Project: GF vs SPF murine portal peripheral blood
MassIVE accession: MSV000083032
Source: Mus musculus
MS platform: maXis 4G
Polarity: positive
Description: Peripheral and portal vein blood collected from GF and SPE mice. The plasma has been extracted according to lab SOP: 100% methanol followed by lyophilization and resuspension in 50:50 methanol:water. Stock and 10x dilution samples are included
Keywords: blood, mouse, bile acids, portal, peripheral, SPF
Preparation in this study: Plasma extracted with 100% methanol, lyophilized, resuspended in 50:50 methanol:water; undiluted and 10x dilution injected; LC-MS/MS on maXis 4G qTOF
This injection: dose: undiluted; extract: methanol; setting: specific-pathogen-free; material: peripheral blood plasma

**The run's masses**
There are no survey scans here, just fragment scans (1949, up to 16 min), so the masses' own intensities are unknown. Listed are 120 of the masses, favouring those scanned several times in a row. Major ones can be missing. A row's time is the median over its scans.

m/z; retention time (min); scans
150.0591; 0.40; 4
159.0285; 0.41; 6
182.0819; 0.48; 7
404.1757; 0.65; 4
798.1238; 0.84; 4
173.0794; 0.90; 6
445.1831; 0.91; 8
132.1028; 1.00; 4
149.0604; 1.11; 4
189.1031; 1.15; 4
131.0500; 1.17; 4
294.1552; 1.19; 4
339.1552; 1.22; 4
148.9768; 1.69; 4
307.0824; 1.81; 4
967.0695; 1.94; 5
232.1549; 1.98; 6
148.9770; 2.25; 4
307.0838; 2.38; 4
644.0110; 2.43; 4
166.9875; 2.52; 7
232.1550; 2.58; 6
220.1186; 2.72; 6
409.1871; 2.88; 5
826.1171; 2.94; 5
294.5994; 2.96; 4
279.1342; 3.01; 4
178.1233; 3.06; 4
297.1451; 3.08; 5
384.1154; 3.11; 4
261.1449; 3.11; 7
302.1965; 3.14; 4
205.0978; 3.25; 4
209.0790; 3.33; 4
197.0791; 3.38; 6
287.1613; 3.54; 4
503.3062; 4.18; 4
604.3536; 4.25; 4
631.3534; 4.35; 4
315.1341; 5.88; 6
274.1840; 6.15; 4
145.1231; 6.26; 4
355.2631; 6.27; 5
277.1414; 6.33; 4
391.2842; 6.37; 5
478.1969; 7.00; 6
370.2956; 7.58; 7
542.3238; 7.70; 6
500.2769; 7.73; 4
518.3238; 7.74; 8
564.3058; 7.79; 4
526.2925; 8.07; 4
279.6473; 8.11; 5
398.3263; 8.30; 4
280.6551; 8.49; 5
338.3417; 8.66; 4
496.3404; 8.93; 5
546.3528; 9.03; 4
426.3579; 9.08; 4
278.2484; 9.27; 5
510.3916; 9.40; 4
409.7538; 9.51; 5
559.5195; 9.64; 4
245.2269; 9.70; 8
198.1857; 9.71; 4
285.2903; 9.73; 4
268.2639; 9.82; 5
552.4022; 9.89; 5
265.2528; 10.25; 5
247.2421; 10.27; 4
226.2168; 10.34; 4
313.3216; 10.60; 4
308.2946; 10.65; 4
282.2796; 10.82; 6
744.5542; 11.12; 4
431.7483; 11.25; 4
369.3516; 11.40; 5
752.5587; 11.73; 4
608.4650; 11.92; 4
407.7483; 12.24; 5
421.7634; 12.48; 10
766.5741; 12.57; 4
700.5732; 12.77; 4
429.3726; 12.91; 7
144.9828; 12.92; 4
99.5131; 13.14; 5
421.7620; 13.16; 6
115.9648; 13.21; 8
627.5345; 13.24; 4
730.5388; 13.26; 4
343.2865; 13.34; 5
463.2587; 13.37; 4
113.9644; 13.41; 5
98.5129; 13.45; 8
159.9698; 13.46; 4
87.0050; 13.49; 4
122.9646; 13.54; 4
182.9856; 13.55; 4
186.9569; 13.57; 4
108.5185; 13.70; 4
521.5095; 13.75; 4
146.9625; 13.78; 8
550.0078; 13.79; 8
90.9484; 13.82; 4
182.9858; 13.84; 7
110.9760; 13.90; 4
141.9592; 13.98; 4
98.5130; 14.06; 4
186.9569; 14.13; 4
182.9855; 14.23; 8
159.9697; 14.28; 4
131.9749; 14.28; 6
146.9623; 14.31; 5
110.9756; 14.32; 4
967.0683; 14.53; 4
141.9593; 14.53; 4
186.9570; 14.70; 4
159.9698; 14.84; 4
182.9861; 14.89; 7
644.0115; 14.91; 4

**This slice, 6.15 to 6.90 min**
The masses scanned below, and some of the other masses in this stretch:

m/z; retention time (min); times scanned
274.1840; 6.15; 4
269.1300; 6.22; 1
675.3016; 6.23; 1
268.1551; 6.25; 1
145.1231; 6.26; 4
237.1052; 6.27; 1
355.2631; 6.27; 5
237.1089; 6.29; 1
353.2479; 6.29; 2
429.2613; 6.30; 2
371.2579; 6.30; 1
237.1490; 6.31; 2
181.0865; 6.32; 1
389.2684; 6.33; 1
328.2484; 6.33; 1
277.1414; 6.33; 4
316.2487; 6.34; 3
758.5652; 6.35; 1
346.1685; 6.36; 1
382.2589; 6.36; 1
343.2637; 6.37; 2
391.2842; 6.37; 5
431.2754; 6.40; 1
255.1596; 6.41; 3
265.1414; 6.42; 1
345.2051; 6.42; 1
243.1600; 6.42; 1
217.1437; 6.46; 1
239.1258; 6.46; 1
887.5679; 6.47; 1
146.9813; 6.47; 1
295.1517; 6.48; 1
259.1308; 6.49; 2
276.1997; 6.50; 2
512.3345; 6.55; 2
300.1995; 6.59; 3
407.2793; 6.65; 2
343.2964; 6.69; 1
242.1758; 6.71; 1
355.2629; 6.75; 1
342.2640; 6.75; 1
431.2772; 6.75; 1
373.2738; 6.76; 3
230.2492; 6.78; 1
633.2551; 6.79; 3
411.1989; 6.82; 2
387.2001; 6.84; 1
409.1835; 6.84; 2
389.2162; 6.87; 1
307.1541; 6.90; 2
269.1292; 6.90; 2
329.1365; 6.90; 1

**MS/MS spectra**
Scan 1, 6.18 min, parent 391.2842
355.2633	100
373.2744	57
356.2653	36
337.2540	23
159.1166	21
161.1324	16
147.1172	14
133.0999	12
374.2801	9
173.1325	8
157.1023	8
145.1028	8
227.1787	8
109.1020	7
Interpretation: Likely cholic acid, CC(CCC(=O)O)C1CCC2C3C(O)CC4CC(O)CCC4(C)C3CC(O)C12C or a close isomer (C24H40O5, [M+H-H2O]+). Estimated probability 0.75. Likely class: Steroids and steroid derivatives.
Assigned peaks: 109.1020 C8H13+; 145.1028 C11H13+; 147.1172 C11H15+; 157.1023 C12H13+; 161.1324 C12H17+; 173.1325 C13H17+; 337.2540 C24H33O+; 355.2633 C24H35O2+; 373.2744 C24H37O3+
Structure candidates, most likely first: cholic acid, CC(CCC(=O)O)C1CCC2C3C(O)CC4CC(O)CCC4(C)C3CC(O)C12C as [M+H-H2O]+ 0.35; CC(CCC(=O)O)C1CCC2C3CCC4CC(O)CCC4(C)C34OC4CC12C as [M+H]+ 0.04; 3beta-Hydroxy-11-oxo-5beta-cholan-24-oic Acid, CC(CCC(=O)O)C1CCC2C3CCC4CC(O)CCC4(C)C3C(=O)CC12C as [M+H]+ 0.04; CC(CCC(=O)O)C1CCC2C3C(O)CC4CC(O)CCC4(C)C3C(O)CC12C as [M+H-H2O]+ 0.04; 3alpha,12alpha,15alpha-Trihydroxy-5beta-cholan-24-oic Acid, CC(CCC(=O)O)C1CC(O)C2C3CCC4CC(O)CCC4(C)C3CC(O)C12C as [M+H-H2O]+ 0.04; not listed 0.49

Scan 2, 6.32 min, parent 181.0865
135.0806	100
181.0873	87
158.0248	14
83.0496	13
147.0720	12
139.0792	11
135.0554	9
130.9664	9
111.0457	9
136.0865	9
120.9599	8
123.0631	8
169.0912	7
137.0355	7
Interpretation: Best ion formula, uncertain: C10H13O3+. Estimated probability 0.84.
Assigned peaks: 83.0496 C5H7O+; 135.0806 C9H11O+; 181.0873 C10H13O3+ (precursor)

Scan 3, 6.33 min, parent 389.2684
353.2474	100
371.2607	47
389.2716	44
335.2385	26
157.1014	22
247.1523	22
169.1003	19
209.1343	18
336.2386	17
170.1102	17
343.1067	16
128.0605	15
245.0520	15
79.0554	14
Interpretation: Composition C24H37O4+; not identified further.

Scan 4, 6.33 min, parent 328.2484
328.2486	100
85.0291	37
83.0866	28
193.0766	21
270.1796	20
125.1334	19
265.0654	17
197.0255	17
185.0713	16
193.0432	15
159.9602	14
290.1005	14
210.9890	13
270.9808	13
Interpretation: Best ion formula, uncertain: C18H34NO4+. Much of the strong signal is not assigned to this ion.

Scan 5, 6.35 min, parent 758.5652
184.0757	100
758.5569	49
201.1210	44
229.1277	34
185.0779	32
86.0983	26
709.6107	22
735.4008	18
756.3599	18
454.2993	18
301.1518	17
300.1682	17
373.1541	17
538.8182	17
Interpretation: phosphatidylcholine; PC 34:2; C42H80NO8P; [M+H]+.
Assigned peaks: 184.0757 C12H10NO+

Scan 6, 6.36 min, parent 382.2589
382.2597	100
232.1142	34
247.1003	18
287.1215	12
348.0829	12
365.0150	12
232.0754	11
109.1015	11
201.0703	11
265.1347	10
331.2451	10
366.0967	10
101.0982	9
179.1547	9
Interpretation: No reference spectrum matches. No confident formula. By mass alone: 109.1015 C8H13+.

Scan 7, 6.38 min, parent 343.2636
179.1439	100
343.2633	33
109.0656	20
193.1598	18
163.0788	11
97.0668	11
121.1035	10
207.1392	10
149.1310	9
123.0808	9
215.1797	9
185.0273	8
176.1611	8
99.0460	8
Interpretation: Best ion formula, uncertain: C23H35O2+. Estimated probability 0.55.
Assigned peaks: 109.0656 C7H9O+; 123.0808 C8H11O+; 179.1439 C12H19O+; 193.1598 C13H21O+; 207.1392 C13H19O2+; 215.1797 C16H23+; 343.2633 C23H35O2+ (precursor)
Structure candidates for C23H34O2 [M+H]+, most likely first: CC(=O)C1C(C)CC2C3CC(C)C4=CC(=O)CCC4(C)C3CCC21C 0.14; CC(C)C(=O)C1CCC2C3CCC4=CC(=O)CCC4(C)C3CCC12C 0.04; CC(=O)C1(C)CCC2(C)C3CCC4=CC(=O)CCC4(C)C3CCC12C 0.04; CCC1(C(C)=O)CCC2C3CCC4=CC(=O)CCC4(C)C3CCC21C 0.04; CC(=O)C1C(C)(C)CC2C3CCC4=CC(=O)CCC4(C)C3CCC21C 0.03; not listed 0.71

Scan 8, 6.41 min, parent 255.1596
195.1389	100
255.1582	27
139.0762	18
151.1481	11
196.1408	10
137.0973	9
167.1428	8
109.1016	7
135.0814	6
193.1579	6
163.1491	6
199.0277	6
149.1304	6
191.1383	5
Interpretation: Ion C14H23O4+, likely [M+H]+ of C14H22O4; structure open. Estimated probability 0.84.
Assigned peaks: 109.1016 C8H13+; 135.0814 C9H11O+; 137.0973 C9H13O+; 139.0762 C8H11O2+; 151.1481 C11H19+; 163.1491 C12H19+; 195.1389 C12H19O2+; 255.1582 C14H23O4+ (precursor)

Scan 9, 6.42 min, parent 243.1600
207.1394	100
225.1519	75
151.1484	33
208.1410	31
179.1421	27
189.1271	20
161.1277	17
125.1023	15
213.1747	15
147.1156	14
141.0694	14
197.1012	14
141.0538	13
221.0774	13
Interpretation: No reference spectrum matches. No confident formula. Precursor loses 2 H2O to 207.1394. By mass alone: 151.1484 C11H19+.

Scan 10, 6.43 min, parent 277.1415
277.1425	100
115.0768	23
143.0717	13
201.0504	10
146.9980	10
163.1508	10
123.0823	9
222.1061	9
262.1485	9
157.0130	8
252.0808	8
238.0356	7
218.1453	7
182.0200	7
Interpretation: Appears at about the same time as scan 8, and together they fit one molecule, C14H22O4, as [M+H]+ there and [M+Na]+ here. That would make the ion C14H22NaO4+.

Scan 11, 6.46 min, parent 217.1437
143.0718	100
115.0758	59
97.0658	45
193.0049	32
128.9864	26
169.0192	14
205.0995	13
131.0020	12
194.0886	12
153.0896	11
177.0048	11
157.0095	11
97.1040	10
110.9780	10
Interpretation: Ion C11H21O4+, likely [M+H]+ of C11H20O4; structure open. Estimated probability 0.72.
Assigned peaks: 97.0658 C6H9O+; 115.0758 C6H11O2+; 143.0718 C7H11O3+

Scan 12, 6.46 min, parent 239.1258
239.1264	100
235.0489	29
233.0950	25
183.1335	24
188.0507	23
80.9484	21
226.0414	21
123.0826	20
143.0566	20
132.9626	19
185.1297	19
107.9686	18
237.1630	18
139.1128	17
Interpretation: Elutes with scan 11, and together they fit one molecule, C11H20O4, as [M+H]+ there and [M+Na]+ here. That would make the ion C11H20NaO4+.

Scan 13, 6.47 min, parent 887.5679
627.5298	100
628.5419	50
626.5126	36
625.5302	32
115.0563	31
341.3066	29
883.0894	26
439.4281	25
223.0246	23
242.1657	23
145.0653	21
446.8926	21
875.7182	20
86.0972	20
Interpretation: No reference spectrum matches. No confident formula. By mass alone: 86.0972 C5H12N+. Often a marker: 86.0972 (leucine or isoleucine immonium); isomers are possible.

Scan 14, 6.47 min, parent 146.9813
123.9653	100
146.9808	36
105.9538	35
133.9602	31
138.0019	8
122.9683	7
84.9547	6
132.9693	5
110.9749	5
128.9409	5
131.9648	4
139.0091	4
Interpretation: Reads as inorganic or metal-containing ion. Estimated probability 0.80.

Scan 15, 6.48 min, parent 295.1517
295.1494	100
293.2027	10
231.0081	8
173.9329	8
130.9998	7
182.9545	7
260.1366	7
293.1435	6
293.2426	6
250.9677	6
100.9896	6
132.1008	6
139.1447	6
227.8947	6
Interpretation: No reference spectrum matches. No confident formula.

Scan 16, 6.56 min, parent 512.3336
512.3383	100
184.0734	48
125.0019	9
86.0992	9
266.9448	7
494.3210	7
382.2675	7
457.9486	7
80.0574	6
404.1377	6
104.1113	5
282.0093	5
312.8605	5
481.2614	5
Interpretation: Best ion formula, uncertain: C24H51NO8P+.

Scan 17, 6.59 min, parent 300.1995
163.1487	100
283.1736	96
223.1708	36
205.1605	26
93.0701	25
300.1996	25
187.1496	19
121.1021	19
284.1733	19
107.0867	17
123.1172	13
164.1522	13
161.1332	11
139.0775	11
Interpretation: Best ion formula, uncertain: C16H30NO2S+. Estimated probability 0.78.
Assigned peaks: 93.0701 C7H9+; 107.0867 C8H11+; 121.1021 C9H13+; 123.1172 C9H15+; 161.1332 C12H17+; 163.1487 C12H19+; 187.1496 C14H19+; 205.1605 C14H21O+; 223.1708 C14H23O2+; 283.1736 C16H27O2S+; 300.1996 C16H30NO2S+ (precursor)

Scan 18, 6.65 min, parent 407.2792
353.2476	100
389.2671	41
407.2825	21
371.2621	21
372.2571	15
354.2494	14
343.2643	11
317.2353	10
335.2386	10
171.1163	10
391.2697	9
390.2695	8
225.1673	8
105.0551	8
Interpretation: Ion C24H39O5+, likely [M+H]+ of C24H38O5; structure open. Estimated probability 0.86. Likely class: Steroids and steroid derivatives.
Assigned peaks: 105.0551 C4H9O3+; 317.2353 C17H33O5+; 335.2386 C24H31O+; 343.2643 C23H35O2+; 353.2476 C24H33O2+; 407.2825 C24H39O5+ (precursor)
Structure candidates for C24H38O5 [M+H]+, most likely first: 3-alpha-7-beta-12-keto, CC(CCC(=O)O)C1CCC2C3C(O)CC4CC(O)CCC4(C)C3CC(=O)C12C 0.07; 7-Ketodeoxycholic acid, CC(CCC(=O)O)C1CCC2C3C(=O)CC4CC(O)CCC4(C)C3CC(O)C12C 0.04; not listed 0.89

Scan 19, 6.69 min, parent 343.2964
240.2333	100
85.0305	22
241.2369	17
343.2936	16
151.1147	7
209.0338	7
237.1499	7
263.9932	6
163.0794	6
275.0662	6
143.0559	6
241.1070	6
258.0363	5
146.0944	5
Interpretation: Best ion formula, uncertain: C19H39N2O3+. Estimated probability 0.88.
Assigned peaks: 240.2333 C15H30NO+; 343.2936 C19H39N2O3+ (precursor)

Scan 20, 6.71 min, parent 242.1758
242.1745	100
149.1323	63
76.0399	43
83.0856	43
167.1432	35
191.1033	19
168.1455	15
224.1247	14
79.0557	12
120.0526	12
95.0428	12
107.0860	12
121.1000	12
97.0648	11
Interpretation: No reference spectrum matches. No confident formula. By mass alone: 107.0860 C8H11+, 83.0856 C6H11+, 76.0399 C2H6NO2+.

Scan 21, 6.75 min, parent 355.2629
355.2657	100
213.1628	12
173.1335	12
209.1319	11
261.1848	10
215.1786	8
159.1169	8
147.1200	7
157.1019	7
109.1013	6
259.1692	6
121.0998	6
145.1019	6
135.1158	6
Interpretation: Composition C24H35O2+; not identified further.

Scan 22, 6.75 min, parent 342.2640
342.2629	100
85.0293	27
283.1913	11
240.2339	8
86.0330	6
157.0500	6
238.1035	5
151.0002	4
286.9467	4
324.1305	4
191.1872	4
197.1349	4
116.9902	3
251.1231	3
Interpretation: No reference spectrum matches. Formula candidates: C19H36NO4+, score 0.23. Precursor loses C3H9N to 283.1913. By mass alone: 85.0293 C4H5O2+.

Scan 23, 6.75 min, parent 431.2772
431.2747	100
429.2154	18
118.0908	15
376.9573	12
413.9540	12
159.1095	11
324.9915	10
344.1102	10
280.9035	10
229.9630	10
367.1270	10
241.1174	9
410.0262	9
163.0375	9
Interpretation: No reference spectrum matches. No confident formula.

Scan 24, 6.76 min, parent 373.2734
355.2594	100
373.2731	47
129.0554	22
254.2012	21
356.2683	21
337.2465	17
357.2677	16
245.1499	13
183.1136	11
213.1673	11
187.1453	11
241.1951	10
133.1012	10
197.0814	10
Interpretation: Composition C24H37O3+; not identified further.

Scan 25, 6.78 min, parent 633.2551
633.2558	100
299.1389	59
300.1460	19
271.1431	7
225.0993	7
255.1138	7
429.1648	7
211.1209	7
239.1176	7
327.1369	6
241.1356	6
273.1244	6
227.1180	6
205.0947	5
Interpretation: Best ion formula, uncertain: C33H37N4O9+. Estimated probability 0.66.
Assigned peaks: 205.0947 C6H13N4O4+; 211.1209 C9H15N4O2+; 225.0993 C9H13N4O3+; 227.1180 C14H15N2O+; 241.1356 C15H17N2O+; 255.1138 C15H15N2O2+; 271.1431 C13H21NO5+•; 273.1244 C15H17N2O3+; 299.1389 C14H21NO6+•; 300.1460 C14H22NO6+; 327.1369 C18H19N2O4+; 429.1648 C17H25N4O9+; 633.2558 C33H37N4O9+ (precursor)

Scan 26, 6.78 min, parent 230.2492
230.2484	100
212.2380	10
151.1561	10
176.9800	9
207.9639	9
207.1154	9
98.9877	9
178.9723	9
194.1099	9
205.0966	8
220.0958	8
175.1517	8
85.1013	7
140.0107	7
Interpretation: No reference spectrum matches. No confident formula. By mass alone: 85.1013 C6H13+.

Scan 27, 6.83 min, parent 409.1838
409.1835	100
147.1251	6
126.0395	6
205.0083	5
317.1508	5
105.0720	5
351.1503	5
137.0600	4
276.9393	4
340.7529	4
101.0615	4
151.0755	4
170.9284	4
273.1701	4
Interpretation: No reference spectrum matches. No confident formula. By mass alone: 147.1251 C5H15N4O+.

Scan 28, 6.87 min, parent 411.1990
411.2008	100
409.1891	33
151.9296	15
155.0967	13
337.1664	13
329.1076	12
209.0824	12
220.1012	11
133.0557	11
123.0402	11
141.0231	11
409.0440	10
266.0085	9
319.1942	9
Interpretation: Best ion formula, uncertain: C19H32NaO8+. This ion alone may not settle the call.

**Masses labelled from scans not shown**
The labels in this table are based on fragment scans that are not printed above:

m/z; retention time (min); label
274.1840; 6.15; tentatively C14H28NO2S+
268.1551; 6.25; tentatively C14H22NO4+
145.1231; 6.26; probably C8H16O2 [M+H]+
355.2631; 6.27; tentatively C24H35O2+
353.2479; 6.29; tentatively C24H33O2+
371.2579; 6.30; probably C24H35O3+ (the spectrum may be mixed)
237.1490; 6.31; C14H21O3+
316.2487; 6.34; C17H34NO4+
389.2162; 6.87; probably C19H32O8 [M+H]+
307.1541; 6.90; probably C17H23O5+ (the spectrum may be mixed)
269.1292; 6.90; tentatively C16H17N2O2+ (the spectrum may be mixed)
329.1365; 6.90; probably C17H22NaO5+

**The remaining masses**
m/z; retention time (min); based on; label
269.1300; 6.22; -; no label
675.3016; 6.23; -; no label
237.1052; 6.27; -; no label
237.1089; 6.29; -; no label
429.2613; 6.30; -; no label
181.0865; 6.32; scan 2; tentatively C10H13O3+
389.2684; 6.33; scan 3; probably C24H37O4+
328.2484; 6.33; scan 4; tentatively C18H34NO4+ (the spectrum may be mixed)
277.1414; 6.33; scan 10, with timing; probably [M+Na]+ of the molecule that gives 255.1596 (C14H22O4)
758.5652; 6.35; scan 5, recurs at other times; PC 34:2, C42H80NO8P [M+H]+ (perhaps background, or a peak's tail)
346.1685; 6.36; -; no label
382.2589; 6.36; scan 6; no label
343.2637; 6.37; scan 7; tentatively C23H35O2+
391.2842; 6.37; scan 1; likely cholic acid or an isomer, C24H40O5 [M+H-H2O]+
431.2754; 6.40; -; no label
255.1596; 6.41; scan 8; probably C14H22O4 [M+H]+
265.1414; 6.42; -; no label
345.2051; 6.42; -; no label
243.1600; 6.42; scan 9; no label
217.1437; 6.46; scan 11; probably C11H20O4 [M+H]+
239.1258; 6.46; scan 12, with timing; probably [M+Na]+ of the molecule that gives 217.1437 (C11H20O4)
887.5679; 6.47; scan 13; no label
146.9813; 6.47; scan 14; probably an inorganic or metal-containing ion
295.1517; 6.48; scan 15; no label
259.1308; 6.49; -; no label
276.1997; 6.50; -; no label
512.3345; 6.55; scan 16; tentatively C24H51NO8P+
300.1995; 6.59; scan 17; tentatively C16H30NO2S+
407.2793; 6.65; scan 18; probably C24H38O5 [M+H]+
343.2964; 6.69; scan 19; tentatively C19H39N2O3+
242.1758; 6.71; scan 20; no label
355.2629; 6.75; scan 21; probably C24H35O2+
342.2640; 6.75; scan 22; no label
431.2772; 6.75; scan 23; no label
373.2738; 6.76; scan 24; probably C24H37O3+
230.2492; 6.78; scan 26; no label
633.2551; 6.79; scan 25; tentatively C33H37N4O9+
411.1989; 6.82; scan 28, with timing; probably [M+Na]+ of the molecule that gives 389.2162 (C19H32O8)
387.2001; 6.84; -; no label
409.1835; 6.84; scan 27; no label

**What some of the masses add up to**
- At 6.41 min, 2 masses probably come from one molecule, C14H22O4: 255.1596 [M+H]+ and 277.1414 [M+Na]+.
- At 6.46 min, 2 masses probably come from one molecule, C11H20O4: 217.1437 [M+H]+ and 239.1258 [M+Na]+.
- At 6.87 min, 2 masses probably come from one molecule, C19H32O8: 389.2162 [M+H]+ and 411.1989 [M+Na]+.